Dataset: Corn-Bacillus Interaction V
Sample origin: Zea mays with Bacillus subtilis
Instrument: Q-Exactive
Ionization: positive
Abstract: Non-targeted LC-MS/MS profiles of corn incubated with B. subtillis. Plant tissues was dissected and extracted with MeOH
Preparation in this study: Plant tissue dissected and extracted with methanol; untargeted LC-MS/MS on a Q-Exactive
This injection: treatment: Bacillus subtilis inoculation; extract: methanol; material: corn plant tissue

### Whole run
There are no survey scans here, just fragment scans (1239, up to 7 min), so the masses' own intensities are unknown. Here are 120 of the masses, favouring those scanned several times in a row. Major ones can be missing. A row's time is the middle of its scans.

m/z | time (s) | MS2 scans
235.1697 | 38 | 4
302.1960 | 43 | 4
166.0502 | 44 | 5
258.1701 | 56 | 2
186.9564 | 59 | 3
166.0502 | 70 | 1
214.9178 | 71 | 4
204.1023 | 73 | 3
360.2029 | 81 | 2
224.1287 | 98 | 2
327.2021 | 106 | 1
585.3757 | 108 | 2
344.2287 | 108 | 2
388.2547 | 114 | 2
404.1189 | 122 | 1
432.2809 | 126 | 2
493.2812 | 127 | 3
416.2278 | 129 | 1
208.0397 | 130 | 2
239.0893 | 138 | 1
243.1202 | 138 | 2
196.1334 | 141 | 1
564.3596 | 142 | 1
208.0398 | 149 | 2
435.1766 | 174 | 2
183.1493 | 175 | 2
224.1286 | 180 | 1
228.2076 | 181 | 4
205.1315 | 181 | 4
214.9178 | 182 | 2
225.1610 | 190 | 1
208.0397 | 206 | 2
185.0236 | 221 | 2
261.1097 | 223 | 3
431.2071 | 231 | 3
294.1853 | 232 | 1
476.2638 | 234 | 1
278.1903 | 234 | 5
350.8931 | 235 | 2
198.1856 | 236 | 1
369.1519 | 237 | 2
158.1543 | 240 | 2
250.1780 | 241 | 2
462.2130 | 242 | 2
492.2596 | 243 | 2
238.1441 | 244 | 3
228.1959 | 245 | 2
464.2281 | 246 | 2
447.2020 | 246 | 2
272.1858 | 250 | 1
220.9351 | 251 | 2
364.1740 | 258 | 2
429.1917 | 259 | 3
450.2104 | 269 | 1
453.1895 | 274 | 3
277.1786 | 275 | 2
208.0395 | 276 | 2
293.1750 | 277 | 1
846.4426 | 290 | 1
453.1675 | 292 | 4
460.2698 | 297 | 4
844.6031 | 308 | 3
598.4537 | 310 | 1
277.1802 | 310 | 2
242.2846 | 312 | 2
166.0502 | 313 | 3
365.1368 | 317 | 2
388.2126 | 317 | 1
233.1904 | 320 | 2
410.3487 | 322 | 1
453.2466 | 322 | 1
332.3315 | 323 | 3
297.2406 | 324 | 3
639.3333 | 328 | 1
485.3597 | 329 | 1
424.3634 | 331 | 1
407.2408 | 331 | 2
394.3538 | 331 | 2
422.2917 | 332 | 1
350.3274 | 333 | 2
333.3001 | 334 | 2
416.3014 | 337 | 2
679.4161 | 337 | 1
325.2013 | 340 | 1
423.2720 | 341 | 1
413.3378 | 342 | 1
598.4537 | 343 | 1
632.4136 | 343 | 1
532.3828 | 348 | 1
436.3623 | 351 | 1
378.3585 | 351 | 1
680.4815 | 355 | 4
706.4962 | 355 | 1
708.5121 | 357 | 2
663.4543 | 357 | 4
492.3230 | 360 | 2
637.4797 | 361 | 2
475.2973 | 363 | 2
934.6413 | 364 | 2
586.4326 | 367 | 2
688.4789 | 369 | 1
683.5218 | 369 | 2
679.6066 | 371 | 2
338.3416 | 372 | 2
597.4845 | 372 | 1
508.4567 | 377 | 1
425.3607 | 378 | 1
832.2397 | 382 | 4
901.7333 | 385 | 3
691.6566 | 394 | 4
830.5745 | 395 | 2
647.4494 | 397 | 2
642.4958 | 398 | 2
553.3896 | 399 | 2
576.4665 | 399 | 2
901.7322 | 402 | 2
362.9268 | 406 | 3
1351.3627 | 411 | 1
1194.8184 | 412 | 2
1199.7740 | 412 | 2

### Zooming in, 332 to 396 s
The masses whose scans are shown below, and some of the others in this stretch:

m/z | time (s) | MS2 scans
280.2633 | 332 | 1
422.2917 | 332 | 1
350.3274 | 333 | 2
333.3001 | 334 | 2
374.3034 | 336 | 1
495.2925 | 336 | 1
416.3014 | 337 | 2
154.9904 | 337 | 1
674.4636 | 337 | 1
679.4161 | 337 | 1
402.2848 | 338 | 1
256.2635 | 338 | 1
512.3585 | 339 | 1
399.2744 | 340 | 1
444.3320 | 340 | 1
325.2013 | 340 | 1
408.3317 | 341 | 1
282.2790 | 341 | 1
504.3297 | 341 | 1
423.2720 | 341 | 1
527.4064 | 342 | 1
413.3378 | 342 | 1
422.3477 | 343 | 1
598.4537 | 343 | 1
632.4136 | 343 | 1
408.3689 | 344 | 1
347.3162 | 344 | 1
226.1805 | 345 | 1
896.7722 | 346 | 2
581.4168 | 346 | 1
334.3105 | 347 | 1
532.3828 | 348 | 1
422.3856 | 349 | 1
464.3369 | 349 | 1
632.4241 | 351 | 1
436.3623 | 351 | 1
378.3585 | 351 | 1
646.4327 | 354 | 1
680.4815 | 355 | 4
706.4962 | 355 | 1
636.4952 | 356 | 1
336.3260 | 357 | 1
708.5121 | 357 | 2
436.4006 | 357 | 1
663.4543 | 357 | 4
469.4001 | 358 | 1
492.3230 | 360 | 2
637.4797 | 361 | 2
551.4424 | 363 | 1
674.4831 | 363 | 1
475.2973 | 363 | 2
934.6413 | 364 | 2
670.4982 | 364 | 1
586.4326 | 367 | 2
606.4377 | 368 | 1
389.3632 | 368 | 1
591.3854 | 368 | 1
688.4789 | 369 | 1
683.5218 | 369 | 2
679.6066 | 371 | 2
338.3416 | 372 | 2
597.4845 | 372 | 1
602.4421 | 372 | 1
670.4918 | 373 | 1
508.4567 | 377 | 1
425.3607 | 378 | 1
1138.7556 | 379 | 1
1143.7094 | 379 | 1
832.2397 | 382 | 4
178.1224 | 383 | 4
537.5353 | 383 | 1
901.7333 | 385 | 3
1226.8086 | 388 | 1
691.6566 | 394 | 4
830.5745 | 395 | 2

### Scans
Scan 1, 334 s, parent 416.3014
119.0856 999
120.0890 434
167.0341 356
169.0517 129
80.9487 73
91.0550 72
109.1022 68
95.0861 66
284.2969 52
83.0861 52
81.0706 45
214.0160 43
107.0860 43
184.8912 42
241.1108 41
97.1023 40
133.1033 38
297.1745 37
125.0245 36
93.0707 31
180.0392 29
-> C22H42NO6+; most likely C22H38O6 as [M+NH4]+. No structure assigned. This scan alone may not settle the call. Confidence 0.88.
Fragment ions: m/z 81.0706 C6H9+; m/z 83.0861 C6H11+; m/z 91.0550 C7H7+; m/z 95.0861 C7H11+; m/z 107.0860 C8H11+; m/z 109.1022 C8H13+; m/z 119.0856 C9H11+; m/z 167.0341 C8H7O4+

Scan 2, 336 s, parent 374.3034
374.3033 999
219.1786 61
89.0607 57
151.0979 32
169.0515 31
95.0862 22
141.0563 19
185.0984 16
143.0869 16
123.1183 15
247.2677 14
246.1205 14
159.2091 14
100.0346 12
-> Tentative composition C24H40NO2+. This scan alone may not settle the call.

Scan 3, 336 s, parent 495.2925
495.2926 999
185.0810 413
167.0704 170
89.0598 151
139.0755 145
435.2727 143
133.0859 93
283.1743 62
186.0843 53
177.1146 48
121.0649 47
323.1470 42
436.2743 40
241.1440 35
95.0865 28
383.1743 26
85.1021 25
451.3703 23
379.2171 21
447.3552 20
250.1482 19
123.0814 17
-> C25H44NaO8+; most likely C25H44O8 as [M+Na]+. No structure assigned. Confidence 0.71.
Fragment ions: m/z 85.1021 C6H13+; m/z 89.0598 C4H9O2+; m/z 95.0865 C7H11+; m/z 121.0649 C8H9O+; m/z 123.0814 C8H11O+; m/z 133.0859 C6H13O3+; m/z 139.0755 C8H11O2+; m/z 167.0704 C9H11O3+; m/z 185.0810 C9H13O4+; m/z 241.1440 C13H21O4+; m/z 283.1743 C12H27O7+; m/z 323.1470 C15H24NaO6+; m/z 435.2727 C23H40NaO6+; m/z 495.2926 C25H44NaO8+ precursor

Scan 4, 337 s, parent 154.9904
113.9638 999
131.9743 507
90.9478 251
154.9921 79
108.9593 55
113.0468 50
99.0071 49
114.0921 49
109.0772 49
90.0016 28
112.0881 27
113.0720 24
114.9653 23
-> Likely inorganic or metal-containing ion. Confidence 0.80.

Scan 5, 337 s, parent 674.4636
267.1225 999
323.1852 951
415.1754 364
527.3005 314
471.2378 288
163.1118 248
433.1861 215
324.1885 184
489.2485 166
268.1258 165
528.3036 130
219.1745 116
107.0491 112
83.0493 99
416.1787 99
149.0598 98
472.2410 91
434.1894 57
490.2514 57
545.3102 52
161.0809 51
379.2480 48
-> [M+NH4]+ of C39H60O8, probably CC(C)(C)c1cc(CCC(=O)OCC(CO)(CO)COC(=O)CCc2cc(C(C)(C)C)c(O)c(C(C)(C)C)c2)cc(C(C)(C)C)c1O. Confidence 0.76. Class: Benzene and substituted derivatives.
Chance of each structure for C39H60O8 [M+NH4]+: CC(C)(C)c1cc(CCC(=O)OCC(CO)(CO)COC(=O)CCc2cc(C(C)(C)C)c(O)c(C(C)(C)C)c2)cc(C(C)(C)C)c1O: 76%; none of these: 24%
Fragment ions: m/z 83.0493 C5H7O+; m/z 107.0491 C7H7O+ hydroxybenzyl; m/z 149.0598 C9H9O2+; m/z 161.0809 C7H13O4+; m/z 163.1118 C11H15O+; m/z 219.1745 C15H23O+; m/z 267.1225 C14H19O5+; m/z 323.1852 C18H27O5+; m/z 379.2480 C22H35O5+; m/z 433.1861 C23H29O8+; m/z 489.2485 C27H37O8+; m/z 545.3102 C31H45O8+

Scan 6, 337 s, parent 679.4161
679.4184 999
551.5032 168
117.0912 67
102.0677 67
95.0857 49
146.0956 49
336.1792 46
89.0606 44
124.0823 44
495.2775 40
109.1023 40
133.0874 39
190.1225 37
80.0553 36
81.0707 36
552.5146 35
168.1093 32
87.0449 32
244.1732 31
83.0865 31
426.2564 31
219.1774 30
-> Tentative composition C39H60NaO8+. Another ion of the same compound would help confirm this.

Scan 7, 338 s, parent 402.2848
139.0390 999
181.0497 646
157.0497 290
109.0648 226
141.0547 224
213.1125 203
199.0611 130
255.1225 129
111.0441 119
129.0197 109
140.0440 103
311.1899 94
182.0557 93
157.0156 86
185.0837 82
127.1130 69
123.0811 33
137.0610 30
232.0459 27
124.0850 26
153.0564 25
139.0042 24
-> C21H40NO6+; most likely C21H36O6 as [M+NH4]+. No structure assigned. Confidence 0.76.
Fragment ions: m/z 109.0648 C7H9O+; m/z 111.0441 C6H7O2+; m/z 139.0390 C7H7O3+; m/z 141.0547 C7H9O3+; m/z 157.0497 C7H9O4+; m/z 181.0497 C9H9O4+; m/z 199.0611 C9H11O5+; m/z 213.1125 C11H17O4+

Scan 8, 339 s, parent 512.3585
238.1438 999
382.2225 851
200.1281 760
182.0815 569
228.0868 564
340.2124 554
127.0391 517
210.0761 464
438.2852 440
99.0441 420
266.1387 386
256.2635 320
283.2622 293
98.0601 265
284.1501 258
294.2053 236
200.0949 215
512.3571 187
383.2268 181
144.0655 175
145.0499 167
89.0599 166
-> Tentative composition C28H50NO7+. Confidence 0.64.
Fragment ions: m/z 98.0601 C5H8NO+; m/z 99.0441 C5H7O2+; m/z 127.0391 C6H7O3+; m/z 144.0655 C6H10NO3+; m/z 145.0499 C6H9O4+; m/z 182.0815 C9H12NO3+; m/z 200.1281 C10H18NO3+; m/z 210.0761 C10H12NO4+; m/z 228.0868 C10H14NO5+; m/z 238.1438 C13H20NO3+; m/z 256.2635 C16H34NO+; m/z 266.1387 C14H20NO4+; m/z 283.2622 C18H35O2+; m/z 284.1501 C14H22NO5+; m/z 294.2053 C17H28NO3+; m/z 340.2124 C18H30NO5+; m/z 382.2225 C20H32NO6+; m/z 438.2852 C24H40NO6+; m/z 512.3571 C28H50NO7+ precursor

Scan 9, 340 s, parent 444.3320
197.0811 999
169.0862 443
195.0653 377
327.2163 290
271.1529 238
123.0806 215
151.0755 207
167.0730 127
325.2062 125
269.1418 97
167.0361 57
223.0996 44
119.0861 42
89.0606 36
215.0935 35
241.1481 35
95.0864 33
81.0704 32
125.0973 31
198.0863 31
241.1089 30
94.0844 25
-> Tentative composition C24H46NO6+. Confidence 0.67.
Fragment ions: m/z 119.0861 C9H11+; m/z 123.0806 C8H11O+; m/z 151.0755 C9H11O2+; m/z 167.0730 C12H9N+•; m/z 169.0862 C9H13O3+; m/z 195.0653 C10H11O4+; m/z 197.0811 C10H13O4+; m/z 271.1529 C14H23O5+; m/z 327.2163 C18H31O5+

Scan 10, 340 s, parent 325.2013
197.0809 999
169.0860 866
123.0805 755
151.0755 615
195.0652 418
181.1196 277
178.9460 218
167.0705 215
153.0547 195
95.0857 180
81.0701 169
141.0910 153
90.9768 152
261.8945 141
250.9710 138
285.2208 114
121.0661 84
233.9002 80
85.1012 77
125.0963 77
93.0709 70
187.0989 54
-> Tentative composition C18H29O5+. Confidence 0.83.
Fragment ions: m/z 81.0701 C6H9+; m/z 85.1012 C6H13+; m/z 93.0709 C7H9+; m/z 95.0857 C7H11+; m/z 123.0805 C8H11O+; m/z 125.0963 C8H13O+; m/z 141.0910 C8H13O2+; m/z 151.0755 C9H11O2+; m/z 153.0547 C8H9O3+; m/z 167.0705 C9H11O3+; m/z 169.0860 C9H13O3+; m/z 195.0652 C10H11O4+; m/z 197.0809 C10H13O4+

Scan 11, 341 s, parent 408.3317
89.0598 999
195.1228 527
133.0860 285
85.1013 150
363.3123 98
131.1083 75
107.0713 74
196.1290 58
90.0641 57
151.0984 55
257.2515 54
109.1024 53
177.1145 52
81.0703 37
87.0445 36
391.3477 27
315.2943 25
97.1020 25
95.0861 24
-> [M+NH4]+ of C21H42O6; a weak lead is 2-[2-[2-(2-dodecoxyethoxy)ethoxy]ethoxy]ethyl formate, CCCCCCCCCCCCOCCOCCOCCOCCOC=O or something close to it. Confidence 0.54. Class: Carboxylic acids and derivatives.
Fragment ions: m/z 85.1013 C6H13+; m/z 195.1228 C8H19O5+; m/z 363.3123 C20H43O5+

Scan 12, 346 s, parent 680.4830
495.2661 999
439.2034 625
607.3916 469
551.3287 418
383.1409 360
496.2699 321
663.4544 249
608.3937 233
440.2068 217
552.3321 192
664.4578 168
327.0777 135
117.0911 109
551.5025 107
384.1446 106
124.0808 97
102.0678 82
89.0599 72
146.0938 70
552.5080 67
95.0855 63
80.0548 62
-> [M+NH4]+ of C42H63O4P, probably Tris(2,4-di-tert-butylphenyl)phosphate, CC(C)(C)c1ccc(OP(=O)(Oc2ccc(C(C)(C)C)cc2C(C)(C)C)Oc2ccc(C(C)(C)C)cc2C(C)(C)C)c(C(C)(C)C)c1. Confidence 0.83. Class: Organic phosphoric acids and derivatives.
Chance of each structure for C42H63O4P [M+NH4]+: Tris(2,4-di-tert-butylphenyl)phosphate, CC(C)(C)c1ccc(OP(=O)(Oc2ccc(C(C)(C)C)cc2C(C)(C)C)Oc2ccc(C(C)(C)C)cc2C(C)(C)C)c(C(C)(C)C)c1: 83%; none of these: 17%
Fragment ions: m/z 95.0855 C7H11+; m/z 327.0777 C18H16O4P+; m/z 383.1409 C22H24O4P+; m/z 439.2034 C26H32O4P+; m/z 495.2661 C30H40O4P+; m/z 551.3287 C34H48O4P+; m/z 607.3916 C38H56O4P+; m/z 663.4544 C42H64O4P+

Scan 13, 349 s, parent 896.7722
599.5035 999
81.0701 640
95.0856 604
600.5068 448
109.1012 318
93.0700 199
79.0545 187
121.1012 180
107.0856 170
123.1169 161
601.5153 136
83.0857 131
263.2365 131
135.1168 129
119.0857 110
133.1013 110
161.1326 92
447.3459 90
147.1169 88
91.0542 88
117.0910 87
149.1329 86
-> triacylglycerol; TG 54:6; C57H98O6; [M+NH4]+. Only the total of carbons and double bonds is known.
Fragment ions: m/z 79.0545 C6H7+; m/z 81.0701 C6H9+; m/z 83.0857 C6H11+; m/z 91.0542 C7H7+; m/z 93.0700 C7H9+; m/z 95.0856 C7H11+; m/z 107.0856 C8H11+; m/z 109.1012 C8H13+; m/z 117.0910 C6H13O2+; m/z 119.0857 C9H11+; m/z 121.1012 C9H13+; m/z 123.1169 C9H15+; m/z 133.1013 C10H13+; m/z 135.1168 C10H15+; m/z 147.1169 C11H15+; m/z 149.1329 C11H17+; m/z 161.1326 C12H17+; m/z 263.2365 C18H31O+; m/z 447.3459 C28H47O4+; m/z 599.5035 C39H67O4+

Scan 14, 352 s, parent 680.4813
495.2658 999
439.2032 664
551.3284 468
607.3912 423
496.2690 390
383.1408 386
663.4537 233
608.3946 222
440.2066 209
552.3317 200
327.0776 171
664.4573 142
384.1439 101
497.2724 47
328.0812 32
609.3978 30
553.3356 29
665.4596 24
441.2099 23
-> [M+NH4]+ of C42H63O4P, probably Tris(2,4-di-tert-butylphenyl)phosphate, CC(C)(C)c1ccc(OP(=O)(Oc2ccc(C(C)(C)C)cc2C(C)(C)C)Oc2ccc(C(C)(C)C)cc2C(C)(C)C)c(C(C)(C)C)c1. Confidence 0.86. Class: Organic phosphoric acids and derivatives.
Chance of each structure for C42H63O4P [M+NH4]+: Tris(2,4-di-tert-butylphenyl)phosphate, CC(C)(C)c1ccc(OP(=O)(Oc2ccc(C(C)(C)C)cc2C(C)(C)C)Oc2ccc(C(C)(C)C)cc2C(C)(C)C)c(C(C)(C)C)c1: 86%; none of these: 14%
Fragment ions: m/z 327.0776 C18H16O4P+; m/z 383.1408 C22H24O4P+; m/z 439.2032 C26H32O4P+; m/z 495.2658 C30H40O4P+; m/z 551.3284 C34H48O4P+; m/z 607.3912 C38H56O4P+; m/z 663.4537 C42H64O4P+

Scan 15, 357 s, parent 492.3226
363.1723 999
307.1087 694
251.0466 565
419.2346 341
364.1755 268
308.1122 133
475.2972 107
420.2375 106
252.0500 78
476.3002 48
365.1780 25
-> [M+NH4]+ of C28H43O4P; best candidate, uncertain: bis(2,4-ditert-butylphenyl) hydrogen phosphate, CC(C)(C)c1ccc(OP(=O)(O)Oc2ccc(C(C)(C)C)cc2C(C)(C)C)c(C(C)(C)C)c1. Confidence 0.64. Class: Organic phosphoric acids and derivatives.
Chance of each structure for C28H43O4P [M+NH4]+: bis(2,4-ditert-butylphenyl) hydrogen phosphate, CC(C)(C)c1ccc(OP(=O)(O)Oc2ccc(C(C)(C)C)cc2C(C)(C)C)c(C(C)(C)C)c1: 64%; bis(2,6-ditert-butylphenyl) hydrogen phosphate, CC(C)(C)c1cccc(C(C)(C)C)c1OP(=O)(O)Oc1c(C(C)(C)C)cccc1C(C)(C)C: 4%; bis(3,5-ditert-butylphenyl) hydrogen phosphate, CC(C)(C)c1cc(OP(=O)(O)Oc2cc(C(C)(C)C)cc(C(C)(C)C)c2)cc(C(C)(C)C)c1: 3%; none of these: 29%
Fragment ions: m/z 251.0466 C12H12O4P+; m/z 307.1087 C16H20O4P+; m/z 363.1723 C20H28O4P+; m/z 419.2346 C24H36O4P+; m/z 475.2972 C28H44O4P+

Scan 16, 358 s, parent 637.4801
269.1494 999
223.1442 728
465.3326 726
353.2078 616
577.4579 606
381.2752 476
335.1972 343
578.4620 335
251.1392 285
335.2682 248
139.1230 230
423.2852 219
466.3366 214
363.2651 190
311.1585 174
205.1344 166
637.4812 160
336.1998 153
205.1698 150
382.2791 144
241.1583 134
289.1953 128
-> Losses from the precursor: C2H4O2 to 577.4579. Small ions: 139.1230 C8H15N2+. Formula: undetermined. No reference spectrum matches.

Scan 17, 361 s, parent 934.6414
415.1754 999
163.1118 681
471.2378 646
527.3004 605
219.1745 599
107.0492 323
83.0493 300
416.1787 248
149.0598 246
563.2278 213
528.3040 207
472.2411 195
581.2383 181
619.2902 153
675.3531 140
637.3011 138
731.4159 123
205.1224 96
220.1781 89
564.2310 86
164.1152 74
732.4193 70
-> [M+NH4]+ of C56H84O10, probably CC(C)(C)c1cc(CCC(=O)OCC(CO)(COC(=O)CCc2cc(C(C)(C)C)c(O)c(C(C)(C)C)c2)COC(=O)CCc2cc(C(C)(C)C)c(O)c(C(C)(C)C)c2)cc(C(C)(C)C)c1O. Confidence 0.75.
Chance of each structure for C56H84O10 [M+NH4]+: CC(C)(C)c1cc(CCC(=O)OCC(CO)(COC(=O)CCc2cc(C(C)(C)C)c(O)c(C(C)(C)C)c2)COC(=O)CCc2cc(C(C)(C)C)c(O)c(C(C)(C)C)c2)cc(C(C)(C)C)c1O: 75%; none of these: 25%
Fragment ions: m/z 83.0493 C5H7O+; m/z 107.0492 C7H7O+ hydroxybenzyl; m/z 149.0598 C9H9O2+; m/z 163.1118 C11H15O+; m/z 205.1224 C13H17O2+; m/z 219.1745 C15H23O+; m/z 415.1754 C23H27O7+; m/z 471.2378 C27H35O7+; m/z 527.3004 C31H43O7+; m/z 581.2383 C32H37O10+; m/z 637.3011 C36H45O10+

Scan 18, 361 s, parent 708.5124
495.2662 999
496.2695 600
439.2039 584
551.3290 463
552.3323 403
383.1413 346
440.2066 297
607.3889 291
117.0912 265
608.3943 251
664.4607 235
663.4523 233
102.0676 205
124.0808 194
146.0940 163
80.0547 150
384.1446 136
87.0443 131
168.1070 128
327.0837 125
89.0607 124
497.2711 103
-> Losses from the precursor: C2H7N to 663.4523. Small ions: 117.0912 C6H13O2+, 87.0443 C4H7O2+. Formula: undetermined. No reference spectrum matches.

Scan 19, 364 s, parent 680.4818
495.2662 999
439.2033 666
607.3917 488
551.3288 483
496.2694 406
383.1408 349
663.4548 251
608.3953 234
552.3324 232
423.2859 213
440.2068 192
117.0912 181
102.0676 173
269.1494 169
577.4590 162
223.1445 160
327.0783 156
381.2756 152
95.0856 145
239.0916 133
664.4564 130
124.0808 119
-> [M+NH4]+ of C42H63O4P; best candidate, uncertain: Tris(2,4-di-tert-butylphenyl)phosphate, CC(C)(C)c1ccc(OP(=O)(Oc2ccc(C(C)(C)C)cc2C(C)(C)C)Oc2ccc(C(C)(C)C)cc2C(C)(C)C)c(C(C)(C)C)c1. Confidence 0.58.
Chance of each structure for C42H63O4P [M+NH4]+: Tris(2,4-di-tert-butylphenyl)phosphate, CC(C)(C)c1ccc(OP(=O)(Oc2ccc(C(C)(C)C)cc2C(C)(C)C)Oc2ccc(C(C)(C)C)cc2C(C)(C)C)c(C(C)(C)C)c1: 58%; none of these: 42%
Fragment ions: m/z 95.0856 C7H11+; m/z 327.0783 C18H16O4P+; m/z 383.1408 C22H24O4P+; m/z 439.2033 C26H32O4P+; m/z 495.2662 C30H40O4P+; m/z 551.3288 C34H48O4P+; m/z 607.3917 C38H56O4P+; m/z 663.4548 C42H64O4P+

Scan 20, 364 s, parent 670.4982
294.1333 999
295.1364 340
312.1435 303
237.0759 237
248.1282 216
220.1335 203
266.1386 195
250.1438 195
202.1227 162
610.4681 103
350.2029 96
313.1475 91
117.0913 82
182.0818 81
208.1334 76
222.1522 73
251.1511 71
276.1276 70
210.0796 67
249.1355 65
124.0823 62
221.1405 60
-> Small ions: 117.0913 C6H13O2+. Formula: undetermined. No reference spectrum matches.

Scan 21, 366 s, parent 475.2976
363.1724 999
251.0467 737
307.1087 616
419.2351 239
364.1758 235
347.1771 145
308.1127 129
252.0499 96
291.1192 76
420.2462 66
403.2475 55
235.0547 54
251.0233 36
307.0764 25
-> Comes out with scan 15, and together they fit one molecule, C28H43O4P, as [M+NH4]+ there and [M+H]+ here. That would make the ion C28H44O4P+.
Fragment ions: m/z 251.0467 C12H12O4P+; m/z 307.1087 C16H20O4P+; m/z 347.1771 C20H28O3P+; m/z 363.1724 C20H28O4P+; m/z 419.2351 C24H36O4P+

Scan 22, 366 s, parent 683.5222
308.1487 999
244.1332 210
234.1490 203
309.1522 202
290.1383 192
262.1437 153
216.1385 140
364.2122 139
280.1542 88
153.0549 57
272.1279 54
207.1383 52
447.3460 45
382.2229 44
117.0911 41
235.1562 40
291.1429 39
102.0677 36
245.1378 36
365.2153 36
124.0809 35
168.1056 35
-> Tentative composition C38H71N2O8+. Confidence 0.58.
Fragment ions: m/z 117.0911 C6H13O2+; m/z 153.0549 C8H9O3+; m/z 207.1383 C13H19O2+; m/z 216.1385 C14H18NO+; m/z 234.1490 C14H20NO2+; m/z 244.1332 C15H18NO2+; m/z 262.1437 C15H20NO3+; m/z 272.1279 C16H18NO3+; m/z 280.1542 C15H22NO4+; m/z 290.1383 C16H20NO4+; m/z 308.1487 C16H22NO5+; m/z 364.2122 C20H30NO5+; m/z 382.2229 C20H32NO6+; m/z 447.3460 C28H47O4+

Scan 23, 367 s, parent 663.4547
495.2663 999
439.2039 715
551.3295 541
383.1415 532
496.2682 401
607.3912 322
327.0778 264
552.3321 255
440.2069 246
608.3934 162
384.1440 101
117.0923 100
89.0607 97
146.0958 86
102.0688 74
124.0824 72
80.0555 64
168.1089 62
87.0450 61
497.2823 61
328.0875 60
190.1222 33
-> This mass peaks at the same time as that of scan 12, and the two masses fit one molecule, C42H63O4P, as [M+NH4]+ there and [M+H]+ here. [M+H]+ of C42H63O4P, probably Tris(2,4-di-tert-butylphenyl)phosphate, CC(C)(C)c1ccc(OP(=O)(Oc2ccc(C(C)(C)C)cc2C(C)(C)C)Oc2ccc(C(C)(C)C)cc2C(C)(C)C)c(C(C)(C)C)c1. Confidence 0.81. Class: Organic phosphoric acids and derivatives.
Chance of each structure for C42H63O4P [M+H]+: Tris(2,4-di-tert-butylphenyl)phosphate, CC(C)(C)c1ccc(OP(=O)(Oc2ccc(C(C)(C)C)cc2C(C)(C)C)Oc2ccc(C(C)(C)C)cc2C(C)(C)C)c(C(C)(C)C)c1: 81%; none of these: 19%
Fragment ions: m/z 327.0778 C18H16O4P+; m/z 383.1415 C22H24O4P+; m/z 439.2039 C26H32O4P+; m/z 495.2663 C30H40O4P+; m/z 497.2823 C30H42O4P+; m/z 551.3295 C34H48O4P+; m/z 607.3912 C38H56O4P+

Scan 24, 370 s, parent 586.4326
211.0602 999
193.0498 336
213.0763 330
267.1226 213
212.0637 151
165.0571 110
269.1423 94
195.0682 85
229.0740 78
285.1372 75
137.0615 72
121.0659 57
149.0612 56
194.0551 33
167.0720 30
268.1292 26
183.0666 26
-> Tentative composition C32H60NO8+. Confidence 0.62.
Fragment ions: m/z 165.0571 C12H7N+•; m/z 193.0498 C10H9O4+; m/z 211.0602 C10H11O5+; m/z 213.0763 C10H13O5+; m/z 267.1226 C14H19O5+

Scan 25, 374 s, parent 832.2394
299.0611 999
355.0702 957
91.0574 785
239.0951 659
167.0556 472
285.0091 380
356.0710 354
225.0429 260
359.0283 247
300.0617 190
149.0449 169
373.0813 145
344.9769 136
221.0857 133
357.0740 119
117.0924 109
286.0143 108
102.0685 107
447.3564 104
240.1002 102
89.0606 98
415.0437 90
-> Likely siloxane background ion. Confidence 0.95.

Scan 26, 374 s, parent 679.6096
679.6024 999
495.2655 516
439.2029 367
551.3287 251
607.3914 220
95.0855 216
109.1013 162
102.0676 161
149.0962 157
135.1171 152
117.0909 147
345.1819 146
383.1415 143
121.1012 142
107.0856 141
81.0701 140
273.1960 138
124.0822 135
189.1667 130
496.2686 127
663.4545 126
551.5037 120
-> Small ions: 149.0962 C10H13O+, 135.1171 C10H15+, 121.1012 C9H13+, 109.1013 C8H13+, 107.0856 C8H11+, 95.0855 C7H11+, 81.0701 C6H9+. Formula: undetermined. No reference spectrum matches.

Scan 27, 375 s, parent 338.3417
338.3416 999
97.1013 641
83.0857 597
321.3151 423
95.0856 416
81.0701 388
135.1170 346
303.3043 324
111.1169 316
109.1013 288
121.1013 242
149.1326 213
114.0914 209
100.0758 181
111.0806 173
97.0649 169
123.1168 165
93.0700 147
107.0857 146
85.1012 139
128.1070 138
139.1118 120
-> C22H44NO+; most likely C22H43NO as [M+H]+. No structure assigned. Confidence 0.98. Class: Fatty Acyls.
Fragment ions: m/z 81.0701 C6H9+; m/z 83.0857 C6H11+; m/z 85.1012 C6H13+; m/z 93.0700 C7H9+; m/z 95.0856 C7H11+; m/z 97.0649 C6H9O+; m/z 97.1013 C7H13+; m/z 100.0758 C5H10NO+; m/z 107.0857 C8H11+; m/z 109.1013 C8H13+; m/z 111.0806 C7H11O+; m/z 111.1169 C8H15+; m/z 114.0914 C6H12NO+; m/z 121.1013 C9H13+; m/z 123.1168 C9H15+; m/z 128.1070 C7H14NO+; m/z 135.1170 C10H15+; m/z 139.1118 C9H15O+; m/z 149.1326 C11H17+; m/z 303.3043 C22H39+; m/z 321.3151 C22H41O+; m/z 338.3416 C22H44NO+ precursor

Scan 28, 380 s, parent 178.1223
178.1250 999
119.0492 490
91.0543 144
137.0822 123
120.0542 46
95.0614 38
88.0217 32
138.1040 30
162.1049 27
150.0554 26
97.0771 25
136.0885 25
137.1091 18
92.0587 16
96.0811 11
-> Losses from the precursor: C3H9N to 119.0492. Small ions: 91.0543 C7H7+. Possible markers: 91.0543 (benzyl or tropylium). Formula candidates: C11H16NO+, score 0.46. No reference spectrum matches.

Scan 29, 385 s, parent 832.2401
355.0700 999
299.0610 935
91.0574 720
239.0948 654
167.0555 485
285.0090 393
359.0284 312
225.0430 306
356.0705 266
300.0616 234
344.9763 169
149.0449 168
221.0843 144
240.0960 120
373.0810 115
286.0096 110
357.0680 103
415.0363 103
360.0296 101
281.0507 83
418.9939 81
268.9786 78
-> Likely siloxane background ion. Confidence 0.95.

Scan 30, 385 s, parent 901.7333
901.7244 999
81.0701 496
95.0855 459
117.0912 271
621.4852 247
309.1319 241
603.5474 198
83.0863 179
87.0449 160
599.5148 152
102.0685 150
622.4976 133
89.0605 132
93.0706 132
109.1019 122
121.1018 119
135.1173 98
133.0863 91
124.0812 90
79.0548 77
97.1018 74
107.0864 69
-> Tentative composition C59H97O6+. This scan alone may not settle the call. Confidence 0.73.
Fragment ions: m/z 79.0548 C6H7+; m/z 81.0701 C6H9+; m/z 83.0863 C6H11+; m/z 87.0449 C4H7O2+; m/z 93.0706 C7H9+; m/z 95.0855 C7H11+; m/z 97.1018 C7H13+; m/z 107.0864 C8H11+; m/z 109.1019 C8H13+; m/z 117.0912 C6H13O2+; m/z 121.1018 C9H13+; m/z 135.1173 C10H15+; m/z 309.1319 C16H21O6+; m/z 603.5474 C43H71O+; m/z 621.4852 C41H65O4+; m/z 622.4976 C41H66O4+•; m/z 901.7244 C59H97O6+ precursor

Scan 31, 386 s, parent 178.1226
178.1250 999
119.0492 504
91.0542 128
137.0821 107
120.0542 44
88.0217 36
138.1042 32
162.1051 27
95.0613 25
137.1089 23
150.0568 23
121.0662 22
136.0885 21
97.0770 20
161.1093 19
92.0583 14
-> Losses from the precursor: C3H9N to 119.0492. Small ions: 91.0542 C7H7+. Possible markers: 91.0542 (benzyl or tropylium). Formula candidates: C11H16NO+, score 0.41. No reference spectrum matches.

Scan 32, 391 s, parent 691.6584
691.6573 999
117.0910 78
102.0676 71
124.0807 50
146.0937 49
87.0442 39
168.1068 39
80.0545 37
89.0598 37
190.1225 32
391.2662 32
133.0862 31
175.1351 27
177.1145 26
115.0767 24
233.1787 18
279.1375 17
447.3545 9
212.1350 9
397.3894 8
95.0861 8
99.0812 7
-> Small ions: 133.0862 C6H13O3+, 99.0812 C6H11O+, 95.0861 C7H11+, 89.0598 C4H9O2+, 87.0442 C4H7O2+. Possible markers: 133.0862 (polyethylene glycol unit), 89.0598 (polyethylene glycol unit). Formula: undetermined. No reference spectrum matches.

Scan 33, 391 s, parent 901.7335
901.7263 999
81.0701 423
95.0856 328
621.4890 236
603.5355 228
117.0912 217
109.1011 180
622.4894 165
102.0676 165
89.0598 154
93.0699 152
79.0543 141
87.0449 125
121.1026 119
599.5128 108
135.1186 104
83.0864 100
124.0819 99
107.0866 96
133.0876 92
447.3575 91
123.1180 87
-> Tentative composition C59H97O6+. This scan alone may not settle the call. Confidence 0.70.
Fragment ions: m/z 79.0543 C6H7+; m/z 81.0701 C6H9+; m/z 83.0864 C6H11+; m/z 87.0449 C4H7O2+; m/z 93.0699 C7H9+; m/z 95.0856 C7H11+; m/z 109.1011 C8H13+; m/z 117.0912 C6H13O2+; m/z 603.5355 C39H71O4+; m/z 621.4890 C41H65O4+; m/z 901.7263 C59H97O6+ precursor

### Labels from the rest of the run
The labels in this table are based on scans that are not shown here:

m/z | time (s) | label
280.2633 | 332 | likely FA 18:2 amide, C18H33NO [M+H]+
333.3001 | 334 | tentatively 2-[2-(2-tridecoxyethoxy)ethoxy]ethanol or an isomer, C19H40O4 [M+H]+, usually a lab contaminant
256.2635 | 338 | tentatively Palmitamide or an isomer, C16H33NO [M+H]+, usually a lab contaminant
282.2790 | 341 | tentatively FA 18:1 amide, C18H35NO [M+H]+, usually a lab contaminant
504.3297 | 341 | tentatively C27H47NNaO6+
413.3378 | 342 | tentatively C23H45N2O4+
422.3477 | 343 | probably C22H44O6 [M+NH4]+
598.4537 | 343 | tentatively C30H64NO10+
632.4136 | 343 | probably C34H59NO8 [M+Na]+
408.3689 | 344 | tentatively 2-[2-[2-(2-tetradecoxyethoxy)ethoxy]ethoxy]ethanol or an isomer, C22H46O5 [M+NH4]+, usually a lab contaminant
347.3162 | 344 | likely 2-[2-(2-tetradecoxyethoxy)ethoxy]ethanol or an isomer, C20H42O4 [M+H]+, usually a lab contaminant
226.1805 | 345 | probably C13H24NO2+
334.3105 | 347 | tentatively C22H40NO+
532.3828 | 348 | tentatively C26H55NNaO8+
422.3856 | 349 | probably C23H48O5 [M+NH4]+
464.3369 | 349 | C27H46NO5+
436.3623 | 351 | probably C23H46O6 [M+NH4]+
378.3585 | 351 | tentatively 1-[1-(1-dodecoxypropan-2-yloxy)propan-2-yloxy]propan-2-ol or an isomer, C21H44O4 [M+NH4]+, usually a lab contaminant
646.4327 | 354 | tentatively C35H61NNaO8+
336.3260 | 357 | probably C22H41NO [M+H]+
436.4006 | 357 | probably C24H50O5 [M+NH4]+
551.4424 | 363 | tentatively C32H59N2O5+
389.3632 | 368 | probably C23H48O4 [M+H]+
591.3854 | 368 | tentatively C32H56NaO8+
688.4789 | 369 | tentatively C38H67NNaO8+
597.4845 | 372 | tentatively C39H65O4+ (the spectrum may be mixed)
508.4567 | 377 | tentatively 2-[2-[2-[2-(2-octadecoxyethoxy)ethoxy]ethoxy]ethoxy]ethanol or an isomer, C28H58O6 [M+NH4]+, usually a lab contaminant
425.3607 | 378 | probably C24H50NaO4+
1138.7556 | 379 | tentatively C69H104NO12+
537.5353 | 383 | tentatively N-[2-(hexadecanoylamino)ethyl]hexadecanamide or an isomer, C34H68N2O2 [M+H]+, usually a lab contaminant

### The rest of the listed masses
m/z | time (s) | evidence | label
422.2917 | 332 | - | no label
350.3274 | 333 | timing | probably [M+NH4]+ of the molecule that gives 333.3001 (tentatively 2-[2-(2-tridecoxyethoxy)ethoxy]ethanol or an isomer), usually a lab contaminant
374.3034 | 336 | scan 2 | tentatively C24H40NO2+
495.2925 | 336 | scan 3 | probably C25H44O8 [M+Na]+
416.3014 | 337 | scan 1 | probably C22H38O6 [M+NH4]+
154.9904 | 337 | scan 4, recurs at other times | probably an inorganic or metal-containing ion (perhaps background, or a peak's tail)
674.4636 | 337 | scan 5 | likely CC(C)(C)c1cc(CCC(=O)OCC(CO)(CO)COC(=O)CCc2cc(C(C)(C)C)c(O)c(C(C)(C)C)c2)cc(C(C)(C)C)c1O, C39H60O8 [M+NH4]+, usually a lab contaminant
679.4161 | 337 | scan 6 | tentatively C39H60NaO8+
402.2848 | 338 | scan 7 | probably C21H36O6 [M+NH4]+
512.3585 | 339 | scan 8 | tentatively C28H50NO7+
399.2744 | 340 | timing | probably [M+H]+ of the molecule that gives 416.3014 (C22H38O6)
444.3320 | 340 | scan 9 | tentatively C24H46NO6+
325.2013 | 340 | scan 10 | tentatively C18H29O5+
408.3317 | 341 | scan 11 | tentatively 2-[2-[2-(2-dodecoxyethoxy)ethoxy]ethoxy]ethyl formate or an isomer, C21H42O6 [M+NH4]+, usually a lab contaminant
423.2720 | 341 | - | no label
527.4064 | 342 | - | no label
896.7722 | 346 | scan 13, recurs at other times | TG 54:6, C57H98O6 [M+NH4]+ (perhaps background, or a peak's tail)
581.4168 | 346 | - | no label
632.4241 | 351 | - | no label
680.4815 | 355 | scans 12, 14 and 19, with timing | probably [M+NH4]+ of the molecule that gives 663.4543 (likely Tris(2,4-di-tert-butylphenyl)phosphate), usually a lab contaminant
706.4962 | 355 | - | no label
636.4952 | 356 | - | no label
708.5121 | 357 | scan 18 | no label
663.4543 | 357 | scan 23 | likely Tris(2,4-di-tert-butylphenyl)phosphate, C42H63O4P [M+H]+, usually a lab contaminant
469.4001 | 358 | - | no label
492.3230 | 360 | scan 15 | tentatively bis(2,4-ditert-butylphenyl) hydrogen phosphate, C28H43O4P [M+NH4]+, usually a lab contaminant
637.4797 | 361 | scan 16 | no label
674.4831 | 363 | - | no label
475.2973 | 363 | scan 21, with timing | probably [M+H]+ of the molecule that gives 492.3230 (C28H43O4P), usually a lab contaminant
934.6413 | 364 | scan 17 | likely CC(C)(C)c1cc(CCC(=O)OCC(CO)(COC(=O)CCc2cc(C(C)(C)C)c(O)c(C(C)(C)C)c2)COC(=O)CCc2cc(C(C)(C)C)c(O)c(C(C)(C)C)c2)cc(C(C)(C)C)c1O, C56H84O10 [M+NH4]+, usually a lab contaminant
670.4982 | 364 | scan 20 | no label
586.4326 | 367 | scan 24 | tentatively C32H60NO8+
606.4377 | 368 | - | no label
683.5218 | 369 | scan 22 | tentatively C38H71N2O8+
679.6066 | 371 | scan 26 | no label
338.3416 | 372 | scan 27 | probably C22H43NO [M+H]+
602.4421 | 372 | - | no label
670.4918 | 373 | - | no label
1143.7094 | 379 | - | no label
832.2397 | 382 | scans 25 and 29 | probably a siloxane background ion
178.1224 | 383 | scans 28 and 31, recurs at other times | no label (perhaps background, or a peak's tail)
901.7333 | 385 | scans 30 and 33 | tentatively C59H97O6+
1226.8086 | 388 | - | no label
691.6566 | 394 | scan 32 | no label
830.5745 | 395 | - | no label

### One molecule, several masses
- At 334 s, 2 masses probably come from one molecule, tentatively 2-[2-(2-tridecoxyethoxy)ethoxy]ethanol or an isomer (C19H40O4), usually a lab contaminant: 333.3001 [M+H]+ and 350.3274 [M+NH4]+.
- At 337 s, 2 masses probably come from one molecule, C22H38O6: 416.3014 [M+NH4]+ and 399.2744 [M+H]+.
- At 357 s, 2 masses probably come from one molecule, likely Tris(2,4-di-tert-butylphenyl)phosphate (C42H63O4P), usually a lab contaminant: 663.4543 [M+H]+ and 680.4815 [M+NH4]+.
- At 360 s, 2 masses probably come from one molecule, tentatively bis(2,4-ditert-butylphenyl) hydrogen phosphate (C28H43O4P), usually a lab contaminant: 492.3230 [M+NH4]+ and 475.2973 [M+H]+.